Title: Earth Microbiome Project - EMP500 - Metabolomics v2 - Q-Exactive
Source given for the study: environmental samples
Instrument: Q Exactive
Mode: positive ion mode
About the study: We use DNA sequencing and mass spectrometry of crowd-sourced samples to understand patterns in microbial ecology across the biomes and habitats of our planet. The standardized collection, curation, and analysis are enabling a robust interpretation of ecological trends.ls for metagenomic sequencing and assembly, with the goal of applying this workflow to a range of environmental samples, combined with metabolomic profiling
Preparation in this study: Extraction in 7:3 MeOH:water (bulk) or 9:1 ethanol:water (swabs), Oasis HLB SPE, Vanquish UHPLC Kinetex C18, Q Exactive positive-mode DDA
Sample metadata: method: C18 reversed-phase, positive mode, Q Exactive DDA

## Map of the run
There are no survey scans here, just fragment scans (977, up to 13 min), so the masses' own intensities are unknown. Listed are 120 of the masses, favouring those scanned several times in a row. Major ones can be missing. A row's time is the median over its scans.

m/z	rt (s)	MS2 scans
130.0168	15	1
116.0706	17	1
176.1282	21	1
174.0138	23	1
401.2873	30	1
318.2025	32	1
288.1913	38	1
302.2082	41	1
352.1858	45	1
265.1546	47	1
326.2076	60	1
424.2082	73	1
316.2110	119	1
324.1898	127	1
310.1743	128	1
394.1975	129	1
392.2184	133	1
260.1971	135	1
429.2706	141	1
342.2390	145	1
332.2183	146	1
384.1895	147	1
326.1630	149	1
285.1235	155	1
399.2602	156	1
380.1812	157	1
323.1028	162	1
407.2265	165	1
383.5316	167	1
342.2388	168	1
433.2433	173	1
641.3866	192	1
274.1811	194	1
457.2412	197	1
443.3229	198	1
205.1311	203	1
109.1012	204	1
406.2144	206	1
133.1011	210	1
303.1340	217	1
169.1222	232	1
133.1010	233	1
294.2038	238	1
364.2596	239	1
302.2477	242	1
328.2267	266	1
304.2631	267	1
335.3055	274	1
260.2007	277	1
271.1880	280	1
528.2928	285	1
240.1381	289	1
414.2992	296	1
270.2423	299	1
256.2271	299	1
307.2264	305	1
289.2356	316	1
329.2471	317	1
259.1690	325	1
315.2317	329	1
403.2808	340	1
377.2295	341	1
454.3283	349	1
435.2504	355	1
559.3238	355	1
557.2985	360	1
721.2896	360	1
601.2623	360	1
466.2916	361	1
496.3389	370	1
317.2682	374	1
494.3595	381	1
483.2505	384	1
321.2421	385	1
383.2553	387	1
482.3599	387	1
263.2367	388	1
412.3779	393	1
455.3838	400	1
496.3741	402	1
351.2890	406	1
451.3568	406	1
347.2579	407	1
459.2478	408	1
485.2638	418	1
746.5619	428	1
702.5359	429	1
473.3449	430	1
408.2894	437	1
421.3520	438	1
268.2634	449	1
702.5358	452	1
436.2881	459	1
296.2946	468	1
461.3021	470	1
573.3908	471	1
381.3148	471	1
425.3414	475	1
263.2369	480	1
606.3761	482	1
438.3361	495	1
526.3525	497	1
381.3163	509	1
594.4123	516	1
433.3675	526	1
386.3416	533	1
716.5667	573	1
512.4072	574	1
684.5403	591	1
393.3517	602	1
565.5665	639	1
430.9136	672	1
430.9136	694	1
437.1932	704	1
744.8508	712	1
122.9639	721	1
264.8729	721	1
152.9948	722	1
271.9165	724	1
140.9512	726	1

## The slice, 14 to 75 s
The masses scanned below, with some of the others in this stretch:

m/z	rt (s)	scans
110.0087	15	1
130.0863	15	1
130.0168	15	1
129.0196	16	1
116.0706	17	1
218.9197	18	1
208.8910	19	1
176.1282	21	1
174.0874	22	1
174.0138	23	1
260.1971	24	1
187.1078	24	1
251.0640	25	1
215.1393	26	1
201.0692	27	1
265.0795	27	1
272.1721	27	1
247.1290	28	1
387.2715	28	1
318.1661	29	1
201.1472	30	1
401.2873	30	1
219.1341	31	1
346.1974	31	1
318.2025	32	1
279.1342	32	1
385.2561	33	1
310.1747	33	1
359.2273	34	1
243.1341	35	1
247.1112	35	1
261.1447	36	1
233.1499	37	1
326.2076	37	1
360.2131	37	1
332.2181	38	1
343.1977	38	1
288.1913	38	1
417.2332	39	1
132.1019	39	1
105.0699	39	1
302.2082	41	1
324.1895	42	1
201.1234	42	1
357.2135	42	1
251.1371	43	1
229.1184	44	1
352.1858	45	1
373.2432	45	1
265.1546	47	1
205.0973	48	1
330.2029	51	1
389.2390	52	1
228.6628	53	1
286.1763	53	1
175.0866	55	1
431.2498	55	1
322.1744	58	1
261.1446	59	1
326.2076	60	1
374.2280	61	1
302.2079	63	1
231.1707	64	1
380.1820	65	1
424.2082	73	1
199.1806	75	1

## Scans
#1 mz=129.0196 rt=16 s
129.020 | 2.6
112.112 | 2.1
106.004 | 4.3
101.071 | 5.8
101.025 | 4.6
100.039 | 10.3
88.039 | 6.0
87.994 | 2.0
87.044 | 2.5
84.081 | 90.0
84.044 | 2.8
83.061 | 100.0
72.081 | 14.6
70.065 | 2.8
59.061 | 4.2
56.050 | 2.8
Not annotated.

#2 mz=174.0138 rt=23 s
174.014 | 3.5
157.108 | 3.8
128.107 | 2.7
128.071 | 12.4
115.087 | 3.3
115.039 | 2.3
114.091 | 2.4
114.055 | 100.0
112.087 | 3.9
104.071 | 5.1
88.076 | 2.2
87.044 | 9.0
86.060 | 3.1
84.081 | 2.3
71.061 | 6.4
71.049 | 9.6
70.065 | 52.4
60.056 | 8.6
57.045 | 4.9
Not annotated.

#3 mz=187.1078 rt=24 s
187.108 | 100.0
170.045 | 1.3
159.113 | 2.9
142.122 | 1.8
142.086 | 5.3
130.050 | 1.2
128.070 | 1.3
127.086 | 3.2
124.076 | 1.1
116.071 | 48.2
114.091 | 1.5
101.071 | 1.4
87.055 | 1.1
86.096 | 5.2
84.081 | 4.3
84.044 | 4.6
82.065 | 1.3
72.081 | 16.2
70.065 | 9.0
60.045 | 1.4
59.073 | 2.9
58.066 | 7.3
C8H15N2O3+; most likely C8H14N2O3 as [M+H]+. No structure assigned. Confidence 0.91. Class: Carboxylic acids and derivatives. This scan alone may not settle the call.
Structure candidates for C8H14N2O3 [M+H]+, most likely first: 0.42 Alanyl-proline, CC(N)C(=O)N1CCCC1C(=O)O; 0.03 1-[2-(methylamino)acetyl]pyrrolidine-2-carboxylic acid, CNCC(=O)N1CCCC1C(=O)O; 0.55 none of these
Annotated peaks: 187.108 precursor; 159.113 C7H15N2O2+ loss of CO; 142.086 C7H12NO2+ loss of CH3NO; 127.086 C6H11N2O+ loss of C2H4O2; 116.071 C5H10NO2+ loss of C3H5NO; 86.096 C5H12N+; 84.081 C5H10N+; 84.044 C4H6NO+; 72.081 C4H10N+; 70.065 C4H8N+; 58.066 C3H8N+

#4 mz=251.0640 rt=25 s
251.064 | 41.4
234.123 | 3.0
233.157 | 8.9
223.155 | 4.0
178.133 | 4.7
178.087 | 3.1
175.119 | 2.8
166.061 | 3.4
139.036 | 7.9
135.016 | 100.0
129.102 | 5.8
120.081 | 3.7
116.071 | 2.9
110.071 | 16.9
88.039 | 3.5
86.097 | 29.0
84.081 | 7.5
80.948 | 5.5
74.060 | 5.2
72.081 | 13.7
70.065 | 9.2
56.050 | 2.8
[M+Na]+ of C9H12N2O5; a weak lead is deoxyuridine, O=c1ccn(C2CC(O)C(CO)O2)c(=O)[nH]1 or something close to it. Confidence 0.55.
Structure candidates for C9H12N2O5 [M+Na]+, most likely first: 0.33 deoxyuridine, O=c1ccn(C2CC(O)C(CO)O2)c(=O)[nH]1; 0.67 none of these
Annotated peaks: 251.064 precursor; 139.036 C5H8NaO3+; 135.016 C4H4N2NaO2+; 84.081 C5H10N+; 74.060 C3H8NO+; 72.081 C4H10N+; 70.065 C4H8N+

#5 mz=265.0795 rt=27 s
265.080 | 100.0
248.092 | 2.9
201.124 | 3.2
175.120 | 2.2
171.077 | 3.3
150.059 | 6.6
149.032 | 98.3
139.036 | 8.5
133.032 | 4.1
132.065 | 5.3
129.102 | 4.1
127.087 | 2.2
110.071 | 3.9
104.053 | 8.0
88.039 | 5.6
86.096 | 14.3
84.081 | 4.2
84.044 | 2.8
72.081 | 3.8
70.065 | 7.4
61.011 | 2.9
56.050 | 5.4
Likely Thymidine, Cc1cn(C2CC(O)C(CO)O2)c(=O)[nH]c1=O or a close isomer (C10H14N2O5, [M+Na]+). Confidence 0.72. Class: Pyrimidine nucleosides.
Structure candidates for C10H14N2O5 [M+Na]+, most likely first: 0.47 Thymidine, Cc1cn(C2CC(O)C(CO)O2)c(=O)[nH]c1=O; 0.04 Cc1cn(C2OCC(O)C2CO)c(=O)nc1O; 0.49 none of these
Annotated peaks: 265.080 precursor; 149.032 C5H6N2NaO2+; 139.036 C5H8NaO3+; 132.065 C5H10NO3+; 129.102 C6H13N2O+; 88.039 C3H6NO2+; 86.096 C5H12N+; 84.081 C5H10N+; 70.065 C4H8N+; 56.050 C3H6N+

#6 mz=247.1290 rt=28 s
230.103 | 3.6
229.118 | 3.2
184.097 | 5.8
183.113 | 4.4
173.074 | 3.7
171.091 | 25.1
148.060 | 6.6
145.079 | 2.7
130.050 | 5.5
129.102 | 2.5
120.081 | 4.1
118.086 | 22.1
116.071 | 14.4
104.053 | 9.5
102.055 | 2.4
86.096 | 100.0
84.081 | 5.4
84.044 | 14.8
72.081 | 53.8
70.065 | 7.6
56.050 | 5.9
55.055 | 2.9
[M+H]+ of C10H18N2O5; a weak lead is H-glu-val-oh, CC(C)C(NC(=O)C(N)CCC(=O)O)C(=O)O or something close to it. Confidence 0.52. Class: Carboxylic acids and derivatives.
Structure candidates for C10H18N2O5 [M+H]+, most likely first: 0.42 H-glu-val-oh, CC(C)C(NC(=O)C(N)CCC(=O)O)C(=O)O; 0.11 gamma-glutamylvaline, CC(C)C(NC(=O)CCC(N)C(=O)O)C(=O)O; 0.47 none of these
Annotated peaks: 184.097 C9H14NO3+ loss of CH5NO2; 183.113 C9H15N2O2+ loss of CH2O2 + H2O; 148.060 C5H10NO4+ loss of C5H9NO; 130.050 C5H8NO3+; 120.081 C8H10N+; 118.086 C5H12NO2+; 116.071 C5H10NO2+; 86.096 C5H12N+; 84.081 C5H10N+; 84.044 C4H6NO+; 72.081 C4H10N+; 70.065 C4H8N+; 56.050 C3H6N+

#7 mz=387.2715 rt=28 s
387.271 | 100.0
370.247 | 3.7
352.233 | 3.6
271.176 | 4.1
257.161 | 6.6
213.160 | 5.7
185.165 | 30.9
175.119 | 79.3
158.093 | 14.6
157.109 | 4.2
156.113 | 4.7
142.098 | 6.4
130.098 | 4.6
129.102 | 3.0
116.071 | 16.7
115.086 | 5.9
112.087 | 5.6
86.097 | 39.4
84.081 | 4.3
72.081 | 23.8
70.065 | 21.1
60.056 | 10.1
[M+H]+ of C17H34N6O4; a weak lead is VIR, CCC(C)C(NC(=O)C(N)C(C)C)C(=O)NC(CCCN=C(N)N)C(=O)O or something close to it. Confidence 0.52. Class: Polypeptides.
Structure candidates for C17H34N6O4 [M+H]+, most likely first: 0.18 VIR, CCC(C)C(NC(=O)C(N)C(C)C)C(=O)NC(CCCN=C(N)N)C(=O)O; 0.10 valylleucylarginine, CC(C)CC(NC(=O)C(N)C(C)C)C(=O)NC(CCCN=C(N)N)C(=O)O; 0.72 none of these
Annotated peaks: 387.271 precursor; 352.233 C17H30N5O3+ loss of H2O + NH3; 271.176 C12H23N4O3+; 257.161 C11H21N4O3+; 213.160 C11H21N2O2+; 185.165 C10H21N2O+; 175.119 C6H15N4O2+; 158.093 C6H12N3O2+; 157.109 C6H13N4O+; 156.113 C7H14N3O+; 142.098 C6H12N3O+; 130.098 C5H12N3O+; 116.071 C5H10NO2+; 115.086 C5H11N2O+; 112.087 C5H10N3+; 86.097 C5H12N+; 84.081 C5H10N+; 72.081 C4H10N+; 70.065 C4H8N+

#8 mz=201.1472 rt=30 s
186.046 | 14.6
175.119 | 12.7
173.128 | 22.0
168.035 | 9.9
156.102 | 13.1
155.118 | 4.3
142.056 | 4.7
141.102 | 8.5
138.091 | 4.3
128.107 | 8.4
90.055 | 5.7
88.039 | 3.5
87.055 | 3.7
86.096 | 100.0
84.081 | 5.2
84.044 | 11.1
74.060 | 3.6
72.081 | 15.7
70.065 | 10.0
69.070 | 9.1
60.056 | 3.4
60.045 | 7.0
By mass alone: 173.128 C8H17N2O2+, 156.102 C8H14NO2+, 141.102 C7H13N2O+, 128.107 C7H14NO+, 69.070 C5H9+.

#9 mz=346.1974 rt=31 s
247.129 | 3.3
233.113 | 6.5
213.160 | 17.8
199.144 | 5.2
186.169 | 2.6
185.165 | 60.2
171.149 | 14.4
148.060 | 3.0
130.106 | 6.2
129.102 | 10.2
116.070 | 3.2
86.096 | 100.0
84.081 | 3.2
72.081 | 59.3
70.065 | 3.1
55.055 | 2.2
[M+H]+ of C15H27N3O6; a weak lead is Val-Val-Glu, CC(C)C(N)C(=O)NC(C(=O)NC(CCC(=O)O)C(=O)O)C(C)C or something close to it. Confidence 0.51.
Structure candidates for C15H27N3O6 [M+H]+, most likely first: 0.42 Val-Val-Glu, CC(C)C(N)C(=O)NC(C(=O)NC(CCC(=O)O)C(=O)O)C(C)C; 0.03 Val-Glu-Val, CC(C)C(N)C(=O)NC(CCC(=O)O)C(=O)NC(C(=O)O)C(C)C; 0.55 none of these
Annotated peaks: 233.113 C9H17N2O5+; 213.160 C11H21N2O2+; 199.144 C10H19N2O2+; 185.165 C10H21N2O+; 171.149 C9H19N2O+; 129.102 C6H13N2O+; 86.096 C5H12N+; 72.081 C4H10N+

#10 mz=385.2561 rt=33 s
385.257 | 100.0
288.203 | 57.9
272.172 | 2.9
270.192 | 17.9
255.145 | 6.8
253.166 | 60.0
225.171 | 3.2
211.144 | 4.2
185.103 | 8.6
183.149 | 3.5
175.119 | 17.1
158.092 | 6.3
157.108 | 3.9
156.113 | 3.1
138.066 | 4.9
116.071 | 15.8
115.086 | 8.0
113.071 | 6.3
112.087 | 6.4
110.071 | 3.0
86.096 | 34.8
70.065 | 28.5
C17H33N6O4+; most likely C17H32N6O4 as [M+H]+. No structure assigned. Confidence 1.00. Class: Polypeptides.
Annotated peaks: 385.257 precursor; 288.203 C12H26N5O3+ loss of C5H7NO; 272.172 C11H22N5O3+; 270.192 C12H24N5O2+; 255.145 C11H19N4O3+; 253.166 C12H21N4O2+; 225.171 C11H21N4O+; 211.144 C11H19N2O2+; 185.103 C7H13N4O2+; 183.149 C10H19N2O+; 175.119 C6H15N4O2+; 158.092 C6H12N3O2+; 157.108 C6H13N4O+; 156.113 C7H14N3O+; 138.066 C6H8N3O+; 116.071 C5H10NO2+; 115.086 C5H11N2O+; 113.071 C5H9N2O+; 112.087 C5H10N3+; 110.071 C5H8N3+; 86.096 C5H12N+; 70.065 C4H8N+

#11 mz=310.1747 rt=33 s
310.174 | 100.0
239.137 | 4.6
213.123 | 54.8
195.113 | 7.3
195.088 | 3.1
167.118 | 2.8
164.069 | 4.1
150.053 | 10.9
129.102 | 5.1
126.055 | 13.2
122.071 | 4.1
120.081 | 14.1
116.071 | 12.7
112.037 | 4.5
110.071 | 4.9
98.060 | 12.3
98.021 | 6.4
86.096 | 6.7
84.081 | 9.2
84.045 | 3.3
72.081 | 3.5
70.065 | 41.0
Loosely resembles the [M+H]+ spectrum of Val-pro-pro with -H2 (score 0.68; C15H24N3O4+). By mass alone: 167.118 C9H15N2O+, 129.102 C6H13N2O+, 126.055 C6H8NO2+, 122.071 C6H8N3+, 120.081 C8H10N+, 116.071 C5H10NO2+, 110.071 C5H8N3+, 98.060 C5H8NO+, 86.096 C5H12N+, 84.081 C5H10N+, 84.045 C4H6NO+, 72.081 C4H10N+, 70.065 C4H8N+. Possible markers: 120.081 (phenylalanine immonium), 84.081 (lysine or pipecolate immonium), 70.065 (proline immonium).

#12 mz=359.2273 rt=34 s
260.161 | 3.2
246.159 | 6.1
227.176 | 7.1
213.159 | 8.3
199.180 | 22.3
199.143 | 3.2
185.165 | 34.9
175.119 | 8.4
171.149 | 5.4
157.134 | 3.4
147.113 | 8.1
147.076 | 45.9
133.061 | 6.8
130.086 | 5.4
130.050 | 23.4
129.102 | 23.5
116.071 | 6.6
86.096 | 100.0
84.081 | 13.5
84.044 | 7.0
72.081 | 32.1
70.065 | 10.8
[M+H]+ of C16H30N4O5; a weak lead is Leu-Val-Gln, CC(C)CC(N)C(=O)NC(C(=O)NC(CCC(N)=O)C(=O)O)C(C)C or something close to it. Confidence 0.51.
Annotated peaks: 246.159 C14H20N3O+; 227.176 C12H23N2O2+; 213.159 C11H21N2O2+; 199.180 C11H23N2O+; 185.165 C10H21N2O+; 175.119 C6H15N4O2+; 171.149 C9H19N2O+; 147.113 C6H15N2O2+; 147.076 C5H11N2O3+; 133.061 C4H9N2O3+; 130.086 C6H12NO2+; 130.050 C5H8NO3+; 129.102 C6H13N2O+; 116.071 C5H10NO2+; 86.096 C5H12N+; 84.081 C5H10N+; 84.044 C4H6NO+; 72.081 C4H10N+; 70.065 C4H8N+

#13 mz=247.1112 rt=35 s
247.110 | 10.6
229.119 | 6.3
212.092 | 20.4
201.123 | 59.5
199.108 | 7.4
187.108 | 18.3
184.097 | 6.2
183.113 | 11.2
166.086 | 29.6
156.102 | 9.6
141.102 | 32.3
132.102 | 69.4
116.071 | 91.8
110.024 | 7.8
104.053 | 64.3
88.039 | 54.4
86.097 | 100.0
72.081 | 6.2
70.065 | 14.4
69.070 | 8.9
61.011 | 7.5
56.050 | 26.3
[M+H]+ of C10H18N2O3S; a weak lead is Methionylproline, CSCCC(N)C(=O)N1CCCC1C(=O)O or something close to it. Confidence 0.69. Class: Carboxylic acids and derivatives.
Annotated peaks: 247.110 precursor; 201.123 C9H17N2O3+ loss of CH2S; 199.108 C9H15N2O3+ loss of CH4S; 187.108 C8H15N2O3+ loss of C2H4S; 184.097 C9H14NO3+ loss of CH5NS; 183.113 C9H15N2O2+ loss of CH4OS; 166.086 C9H12NO2+; 156.102 C8H14NO2+ loss of C2H5NOS; 141.102 C7H13N2O+; 132.102 C6H14NO2+; 116.071 C5H10NO2+; 110.024 C5H4NO2+; 104.053 C4H10NS+; 88.039 C3H6NO2+; 86.097 C5H12N+; 72.081 C4H10N+; 70.065 C4H8N+; 69.070 C5H9+; 61.011 C2H5S+; 56.050 C3H6N+

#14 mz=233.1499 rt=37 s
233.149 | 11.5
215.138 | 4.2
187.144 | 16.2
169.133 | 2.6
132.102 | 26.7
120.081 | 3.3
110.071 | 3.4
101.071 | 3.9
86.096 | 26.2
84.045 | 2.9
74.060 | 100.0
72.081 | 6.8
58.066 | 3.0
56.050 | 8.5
C10H21N2O4+; most likely C10H20N2O4 as [M+H]+. No structure assigned. Confidence 0.99. Class: Carboxylic acids and derivatives.
Annotated peaks: 233.149 precursor; 215.138 C10H19N2O3+ loss of H2O; 187.144 C9H19N2O2+ loss of CH2O2; 132.102 C6H14NO2+; 86.096 C5H12N+; 74.060 C3H8NO+; 72.081 C4H10N+; 56.050 C3H6N+

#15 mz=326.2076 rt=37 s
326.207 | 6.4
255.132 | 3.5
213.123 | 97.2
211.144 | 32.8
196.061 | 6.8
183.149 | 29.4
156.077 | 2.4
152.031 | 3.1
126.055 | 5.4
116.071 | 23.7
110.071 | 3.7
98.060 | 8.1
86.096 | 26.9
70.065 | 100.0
[M+H]+ of C16H27N3O4; a weak lead is Ile-Pro-Pro, CCC(C)C(N)C(=O)N1CCCC1C(=O)N1CCCC1C(=O)O or something close to it. Confidence 0.57. Class: Polypeptides.
Annotated peaks: 326.207 precursor; 213.123 C10H17N2O3+; 211.144 C11H19N2O2+; 196.061 C9H10NO4+; 183.149 C10H19N2O+; 126.055 C6H8NO2+; 116.071 C5H10NO2+; 98.060 C5H8NO+; 86.096 C5H12N+; 70.065 C4H8N+

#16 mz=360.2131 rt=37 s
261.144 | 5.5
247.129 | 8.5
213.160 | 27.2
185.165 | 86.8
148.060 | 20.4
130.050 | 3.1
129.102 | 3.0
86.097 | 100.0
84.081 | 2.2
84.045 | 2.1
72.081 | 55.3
[M+H]+ of C16H29N3O6; a weak lead is Ile-Val-Glu, CCC(C)C(N)C(=O)NC(C(=O)NC(CCC(=O)O)C(=O)O)C(C)C or something close to it. Confidence 0.52. Class: Polypeptides.
Structure candidates for C16H29N3O6 [M+H]+, most likely first: 0.29 Ile-Val-Glu, CCC(C)C(N)C(=O)NC(C(=O)NC(CCC(=O)O)C(=O)O)C(C)C; 0.06 Leu-Val-Glu, CC(C)CC(N)C(=O)NC(C(=O)NC(CCC(=O)O)C(=O)O)C(C)C; 0.04 Val-Ile-Glu, CCC(C)C(NC(=O)C(N)C(C)C)C(=O)NC(CCC(=O)O)C(=O)O; 0.61 none of these
Annotated peaks: 261.144 C11H21N2O5+ loss of C5H9NO; 247.129 C10H19N2O5+; 213.160 C11H21N2O2+; 185.165 C10H21N2O+; 148.060 C5H10NO4+; 86.097 C5H12N+; 72.081 C4H10N+

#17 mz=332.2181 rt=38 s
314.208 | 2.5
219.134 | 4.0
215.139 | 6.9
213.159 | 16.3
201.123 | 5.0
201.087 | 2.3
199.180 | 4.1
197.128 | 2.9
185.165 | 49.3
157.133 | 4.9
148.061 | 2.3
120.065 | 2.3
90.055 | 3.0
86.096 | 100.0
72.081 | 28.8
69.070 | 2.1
[M+H]+ of C15H29N3O5; a weak lead is Leu-Val-Thr, CC(C)CC(N)C(=O)NC(C(=O)NC(C(=O)O)C(C)O)C(C)C or something close to it. Confidence 0.50.
Structure candidates for C15H29N3O5 [M+H]+, most likely first: 0.09 Leu-Val-Thr, CC(C)CC(N)C(=O)NC(C(=O)NC(C(=O)O)C(C)O)C(C)C; 0.05 Val-Leu-Thr, CC(C)CC(NC(=O)C(N)C(C)C)C(=O)NC(C(=O)O)C(C)O; 0.04 Ile-Val-Thr, CCC(C)C(N)C(=O)NC(C(=O)NC(C(=O)O)C(C)O)C(C)C; 0.82 none of these
Annotated peaks: 219.134 C9H19N2O4+; 215.139 C10H19N2O3+; 213.159 C11H21N2O2+; 201.123 C9H17N2O3+; 199.180 C11H23N2O+; 185.165 C10H21N2O+; 157.133 C8H17N2O+; 86.096 C5H12N+; 72.081 C4H10N+

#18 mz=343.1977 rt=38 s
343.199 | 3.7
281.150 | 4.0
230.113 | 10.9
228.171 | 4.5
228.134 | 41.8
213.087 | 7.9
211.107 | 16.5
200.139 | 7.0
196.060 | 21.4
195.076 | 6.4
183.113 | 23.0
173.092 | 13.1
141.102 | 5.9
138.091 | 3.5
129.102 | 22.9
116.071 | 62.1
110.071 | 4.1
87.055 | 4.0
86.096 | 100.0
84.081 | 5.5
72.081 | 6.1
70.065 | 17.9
[M+H]+ of C15H26N4O5; a weak lead is Leu-Asn-Pro, CC(C)CC(N)C(=O)NC(CC(N)=O)C(=O)N1CCCC1C(=O)O or something close to it. Confidence 0.52. Class: Polypeptides.
Annotated peaks: 343.199 precursor; 230.113 C9H16N3O4+; 228.171 C11H22N3O2+; 228.134 C10H18N3O3+; 213.087 C9H13N2O4+; 211.107 C10H15N2O3+; 200.139 C9H18N3O2+; 196.060 C9H10NO4+; 195.076 C9H11N2O3+; 183.113 C9H15N2O2+; 173.092 C7H13N2O3+; 141.102 C7H13N2O+; 129.102 C6H13N2O+; 116.071 C5H10NO2+; 110.071 C5H8N3+; 86.096 C5H12N+; 84.081 C5H10N+; 72.081 C4H10N+; 70.065 C4H8N+

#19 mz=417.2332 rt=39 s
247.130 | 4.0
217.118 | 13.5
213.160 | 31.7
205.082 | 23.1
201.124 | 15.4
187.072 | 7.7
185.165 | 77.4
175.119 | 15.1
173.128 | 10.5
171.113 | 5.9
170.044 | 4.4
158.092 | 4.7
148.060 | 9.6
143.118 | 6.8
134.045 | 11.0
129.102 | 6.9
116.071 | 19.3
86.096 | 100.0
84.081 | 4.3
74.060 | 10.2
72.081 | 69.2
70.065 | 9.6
C18H33N4O7+; most likely C18H32N4O7 as [M+H]+. No structure assigned. Confidence 0.97. Class: Polypeptides.
Annotated peaks: 247.130 C10H19N2O5+; 217.118 C9H17N2O4+; 213.160 C11H21N2O2+; 205.082 C7H13N2O5+; 201.124 C9H17N2O3+; 187.072 C7H11N2O4+; 185.165 C10H21N2O+; 175.119 C6H15N4O2+; 173.128 C8H17N2O2+; 171.113 C8H15N2O2+; 170.044 C7H8NO4+; 158.092 C6H12N3O2+; 148.060 C5H10NO4+; 143.118 C7H15N2O+; 134.045 C4H8NO4+; 129.102 C6H13N2O+; 116.071 C5H10NO2+; 86.096 C5H12N+; 84.081 C5H10N+; 74.060 C3H8NO+; 72.081 C4H10N+; 70.065 C4H8N+

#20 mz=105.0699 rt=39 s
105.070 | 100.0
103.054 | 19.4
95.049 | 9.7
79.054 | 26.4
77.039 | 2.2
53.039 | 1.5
Composition C8H9+; not identified further.

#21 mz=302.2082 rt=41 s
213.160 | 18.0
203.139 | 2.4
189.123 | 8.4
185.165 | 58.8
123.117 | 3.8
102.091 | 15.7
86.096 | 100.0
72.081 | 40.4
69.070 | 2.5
[M+H]+ of C14H27N3O4; a weak lead is Ile-Val-Ala, CCC(C)C(N)C(=O)NC(C(=O)NC(C)C(=O)O)C(C)C or something close to it. Confidence 0.51. Class: Polypeptides.
Structure candidates for C14H27N3O4 [M+H]+, most likely first: 0.24 Ile-Val-Ala, CCC(C)C(N)C(=O)NC(C(=O)NC(C)C(=O)O)C(C)C; 0.04 Val-Ile-Ala, CCC(C)C(NC(=O)C(N)C(C)C)C(=O)NC(C)C(=O)O; 0.03 Leu-Val-Ala, CC(C)CC(N)C(=O)NC(C(=O)NC(C)C(=O)O)C(C)C; 0.69 none of these
Annotated peaks: 213.160 C11H21N2O2+ loss of C3H7NO2; 189.123 C8H17N2O3+; 185.165 C10H21N2O+; 102.091 C5H12NO+; 86.096 C5H12N+; 72.081 C4H10N+

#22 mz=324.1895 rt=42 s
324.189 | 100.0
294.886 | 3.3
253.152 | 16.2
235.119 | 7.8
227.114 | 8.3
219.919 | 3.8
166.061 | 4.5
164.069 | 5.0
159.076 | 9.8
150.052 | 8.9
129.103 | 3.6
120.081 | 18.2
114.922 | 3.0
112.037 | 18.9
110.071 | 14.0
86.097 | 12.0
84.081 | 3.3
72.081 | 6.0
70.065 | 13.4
Appears at about the same time as scan 21, and together they fit one molecule, C14H27N3O4, as [M+H]+ there and [M+Na]+ here. That would make the ion C14H27N3NaO4+.
Annotated peaks: 324.189 precursor; 253.152 C11H22N2NaO3+ loss of C3H5NO; 166.061 C7H8N3O2+; 164.069 C7H11NNaO2+; 159.076 C6H11N2O3+; 150.052 C6H9NNaO2+; 129.103 C6H13N2O+; 120.081 C8H10N+; 112.037 C3H7NNaO2+; 110.071 C5H8N3+; 86.097 C5H12N+; 84.081 C5H10N+; 72.081 C4H10N+; 70.065 C4H8N+

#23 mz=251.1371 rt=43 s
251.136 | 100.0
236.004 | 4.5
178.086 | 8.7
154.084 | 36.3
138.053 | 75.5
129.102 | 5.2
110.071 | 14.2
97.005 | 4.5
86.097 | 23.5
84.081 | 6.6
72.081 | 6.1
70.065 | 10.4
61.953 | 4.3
C11H20N2NaO3+; most likely C11H20N2O3 as [M+Na]+. No structure assigned. Confidence 0.94.
Structure candidates for C11H20N2O3 [M+Na]+, most likely first: 0.14 Leucylproline, CC(C)CC(N)C(=O)N1CCCC1C(=O)O; 0.08 H-Ile-Pro-OH, CCC(C)C(N)C(=O)N1CCCC1C(=O)O; 0.06 Pro-ile, CCC(C)C(NC(=O)C1CCCN1)C(=O)O; 0.72 none of these
Annotated peaks: 251.136 precursor; 178.086 C10H12NO2+; 154.084 C6H13NNaO2+ loss of C5H7NO; 138.053 C5H9NNaO2+; 129.102 C6H13N2O+; 86.097 C5H12N+; 84.081 C5H10N+; 72.081 C4H10N+; 70.065 C4H8N+

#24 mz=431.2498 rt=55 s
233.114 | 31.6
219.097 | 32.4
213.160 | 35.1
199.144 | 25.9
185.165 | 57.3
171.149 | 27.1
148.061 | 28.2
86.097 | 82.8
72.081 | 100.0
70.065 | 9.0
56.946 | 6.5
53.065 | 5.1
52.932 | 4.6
C19H35N4O7+; most likely C19H34N4O7 as [M+H]+. No structure assigned. Confidence 0.96. Class: Polypeptides.
Annotated peaks: 219.097 C8H15N2O5+; 213.160 C11H21N2O2+; 199.144 C10H19N2O2+; 185.165 C10H21N2O+; 171.149 C9H19N2O+; 148.061 C5H10NO4+; 86.097 C5H12N+; 72.081 C4H10N+; 70.065 C4H8N+

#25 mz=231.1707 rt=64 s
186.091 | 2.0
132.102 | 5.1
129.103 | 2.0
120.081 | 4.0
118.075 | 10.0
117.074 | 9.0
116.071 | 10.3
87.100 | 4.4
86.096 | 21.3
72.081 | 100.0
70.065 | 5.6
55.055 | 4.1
Tentative: ValylIsoleucine (C11H22N2O3, [M+H]+), CCC(C)C(NC(=O)C(N)C(C)C)C(=O)O, or a close isomer. (Organic acids and derivatives > Carboxylic acids and derivatives).
Annotated peaks: 132.102 C6H14NO2+ loss of C5H9NO; 129.103 C6H13N2O+; 116.071 C5H10NO2+; 86.096 C5H12N+; 72.081 C4H10N+; 70.065 C4H8N+; 55.055 C4H7+

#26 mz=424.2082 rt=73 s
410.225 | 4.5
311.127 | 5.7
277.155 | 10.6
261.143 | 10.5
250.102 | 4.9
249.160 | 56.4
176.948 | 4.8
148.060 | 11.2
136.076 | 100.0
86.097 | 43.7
C20H30N3O7+; most likely C20H29N3O7 as [M+H]+. No structure assigned. Confidence 0.97.
Structure candidates for C20H29N3O7 [M+H]+, most likely first: 0.49 Tyr-Leu-Glu, CC(C)CC(NC(=O)C(N)Cc1ccc(O)cc1)C(=O)NC(CCC(=O)O)C(=O)O; 0.05 Tyr-Ile-Glu, CCC(C)C(NC(=O)C(N)Cc1ccc(O)cc1)C(=O)NC(CCC(=O)O)C(=O)O; 0.46 none of these
Annotated peaks: 311.127 C19H19O4+; 277.155 C15H21N2O3+; 249.160 C14H21N2O2+; 148.060 C5H10NO4+; 136.076 C8H10NO+; 86.097 C5H12N+

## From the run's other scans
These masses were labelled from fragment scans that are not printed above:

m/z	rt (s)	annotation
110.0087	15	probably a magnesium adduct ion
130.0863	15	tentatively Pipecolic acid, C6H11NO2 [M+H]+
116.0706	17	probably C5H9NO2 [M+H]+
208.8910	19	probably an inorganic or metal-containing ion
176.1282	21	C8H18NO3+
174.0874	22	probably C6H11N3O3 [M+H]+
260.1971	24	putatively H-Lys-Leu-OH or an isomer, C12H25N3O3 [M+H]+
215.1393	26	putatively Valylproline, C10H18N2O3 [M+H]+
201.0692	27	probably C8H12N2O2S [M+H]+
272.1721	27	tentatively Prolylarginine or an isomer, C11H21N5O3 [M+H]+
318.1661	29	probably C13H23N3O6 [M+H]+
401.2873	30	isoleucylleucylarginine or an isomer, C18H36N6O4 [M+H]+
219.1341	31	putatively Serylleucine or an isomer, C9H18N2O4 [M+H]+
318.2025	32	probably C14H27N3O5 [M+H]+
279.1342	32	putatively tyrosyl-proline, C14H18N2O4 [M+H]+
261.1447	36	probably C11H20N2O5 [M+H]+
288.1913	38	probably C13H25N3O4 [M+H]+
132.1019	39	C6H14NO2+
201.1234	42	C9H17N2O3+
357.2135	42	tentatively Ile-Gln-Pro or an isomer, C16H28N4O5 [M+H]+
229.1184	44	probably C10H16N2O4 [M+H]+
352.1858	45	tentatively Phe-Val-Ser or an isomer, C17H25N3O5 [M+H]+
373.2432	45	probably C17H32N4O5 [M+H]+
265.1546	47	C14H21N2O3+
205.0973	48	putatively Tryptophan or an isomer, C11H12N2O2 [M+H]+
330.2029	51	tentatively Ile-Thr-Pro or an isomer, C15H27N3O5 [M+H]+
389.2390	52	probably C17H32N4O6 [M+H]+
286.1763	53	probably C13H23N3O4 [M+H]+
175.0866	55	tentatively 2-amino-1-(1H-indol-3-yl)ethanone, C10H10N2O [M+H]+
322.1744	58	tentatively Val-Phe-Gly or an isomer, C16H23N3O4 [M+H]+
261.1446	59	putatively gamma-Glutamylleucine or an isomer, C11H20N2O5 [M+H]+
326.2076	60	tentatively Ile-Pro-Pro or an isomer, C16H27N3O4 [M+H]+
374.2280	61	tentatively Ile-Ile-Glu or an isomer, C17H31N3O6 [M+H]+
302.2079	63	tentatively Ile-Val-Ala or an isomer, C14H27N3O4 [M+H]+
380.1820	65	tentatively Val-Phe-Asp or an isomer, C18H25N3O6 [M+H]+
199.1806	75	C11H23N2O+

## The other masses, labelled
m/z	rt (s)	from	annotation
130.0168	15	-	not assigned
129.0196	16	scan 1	not assigned
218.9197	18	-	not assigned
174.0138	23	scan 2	not assigned
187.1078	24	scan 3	probably C8H14N2O3 [M+H]+
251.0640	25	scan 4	tentatively deoxyuridine or an isomer, C9H12N2O5 [M+Na]+
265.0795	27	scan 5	likely Thymidine or an isomer, C10H14N2O5 [M+Na]+
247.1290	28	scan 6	tentatively H-glu-val-oh or an isomer, C10H18N2O5 [M+H]+
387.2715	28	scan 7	tentatively VIR or an isomer, C17H34N6O4 [M+H]+
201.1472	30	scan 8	not assigned
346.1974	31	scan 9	tentatively Val-Val-Glu or an isomer, C15H27N3O6 [M+H]+
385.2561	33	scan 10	probably C17H32N6O4 [M+H]+
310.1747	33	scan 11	not assigned
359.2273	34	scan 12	tentatively Leu-Val-Gln or an isomer, C16H30N4O5 [M+H]+
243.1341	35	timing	probably [M+H-H2O]+ of the molecule that gives 261.1447 (C11H20N2O5)
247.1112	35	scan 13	tentatively Methionylproline or an isomer, C10H18N2O3S [M+H]+
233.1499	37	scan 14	probably C10H20N2O4 [M+H]+
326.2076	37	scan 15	tentatively Ile-Pro-Pro or an isomer, C16H27N3O4 [M+H]+
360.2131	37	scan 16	tentatively Ile-Val-Glu or an isomer, C16H29N3O6 [M+H]+
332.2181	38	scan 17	tentatively Leu-Val-Thr or an isomer, C15H29N3O5 [M+H]+
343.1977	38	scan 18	tentatively Leu-Asn-Pro or an isomer, C15H26N4O5 [M+H]+
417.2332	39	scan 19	probably C18H32N4O7 [M+H]+
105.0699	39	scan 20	probably C8H9+
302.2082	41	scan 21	tentatively Ile-Val-Ala or an isomer, C14H27N3O4 [M+H]+
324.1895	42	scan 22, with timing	probably [M+Na]+ of the molecule that gives 302.2082 (tentatively Ile-Val-Ala or an isomer)
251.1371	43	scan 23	probably C11H20N2O3 [M+Na]+
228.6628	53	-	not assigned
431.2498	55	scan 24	probably C19H34N4O7 [M+H]+
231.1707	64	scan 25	tentatively ValylIsoleucine or an isomer, C11H22N2O3 [M+H]+
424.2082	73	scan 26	probably C20H29N3O7 [M+H]+

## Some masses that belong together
- At 36 s, 2 masses probably come from one molecule, C11H20N2O5: 261.1447 [M+H]+ and 243.1341 [M+H-H2O]+.
- At 41 s, 2 masses probably come from one molecule, tentatively Ile-Val-Ala or an isomer (C14H27N3O4): 302.2082 [M+H]+ and 324.1895 [M+Na]+.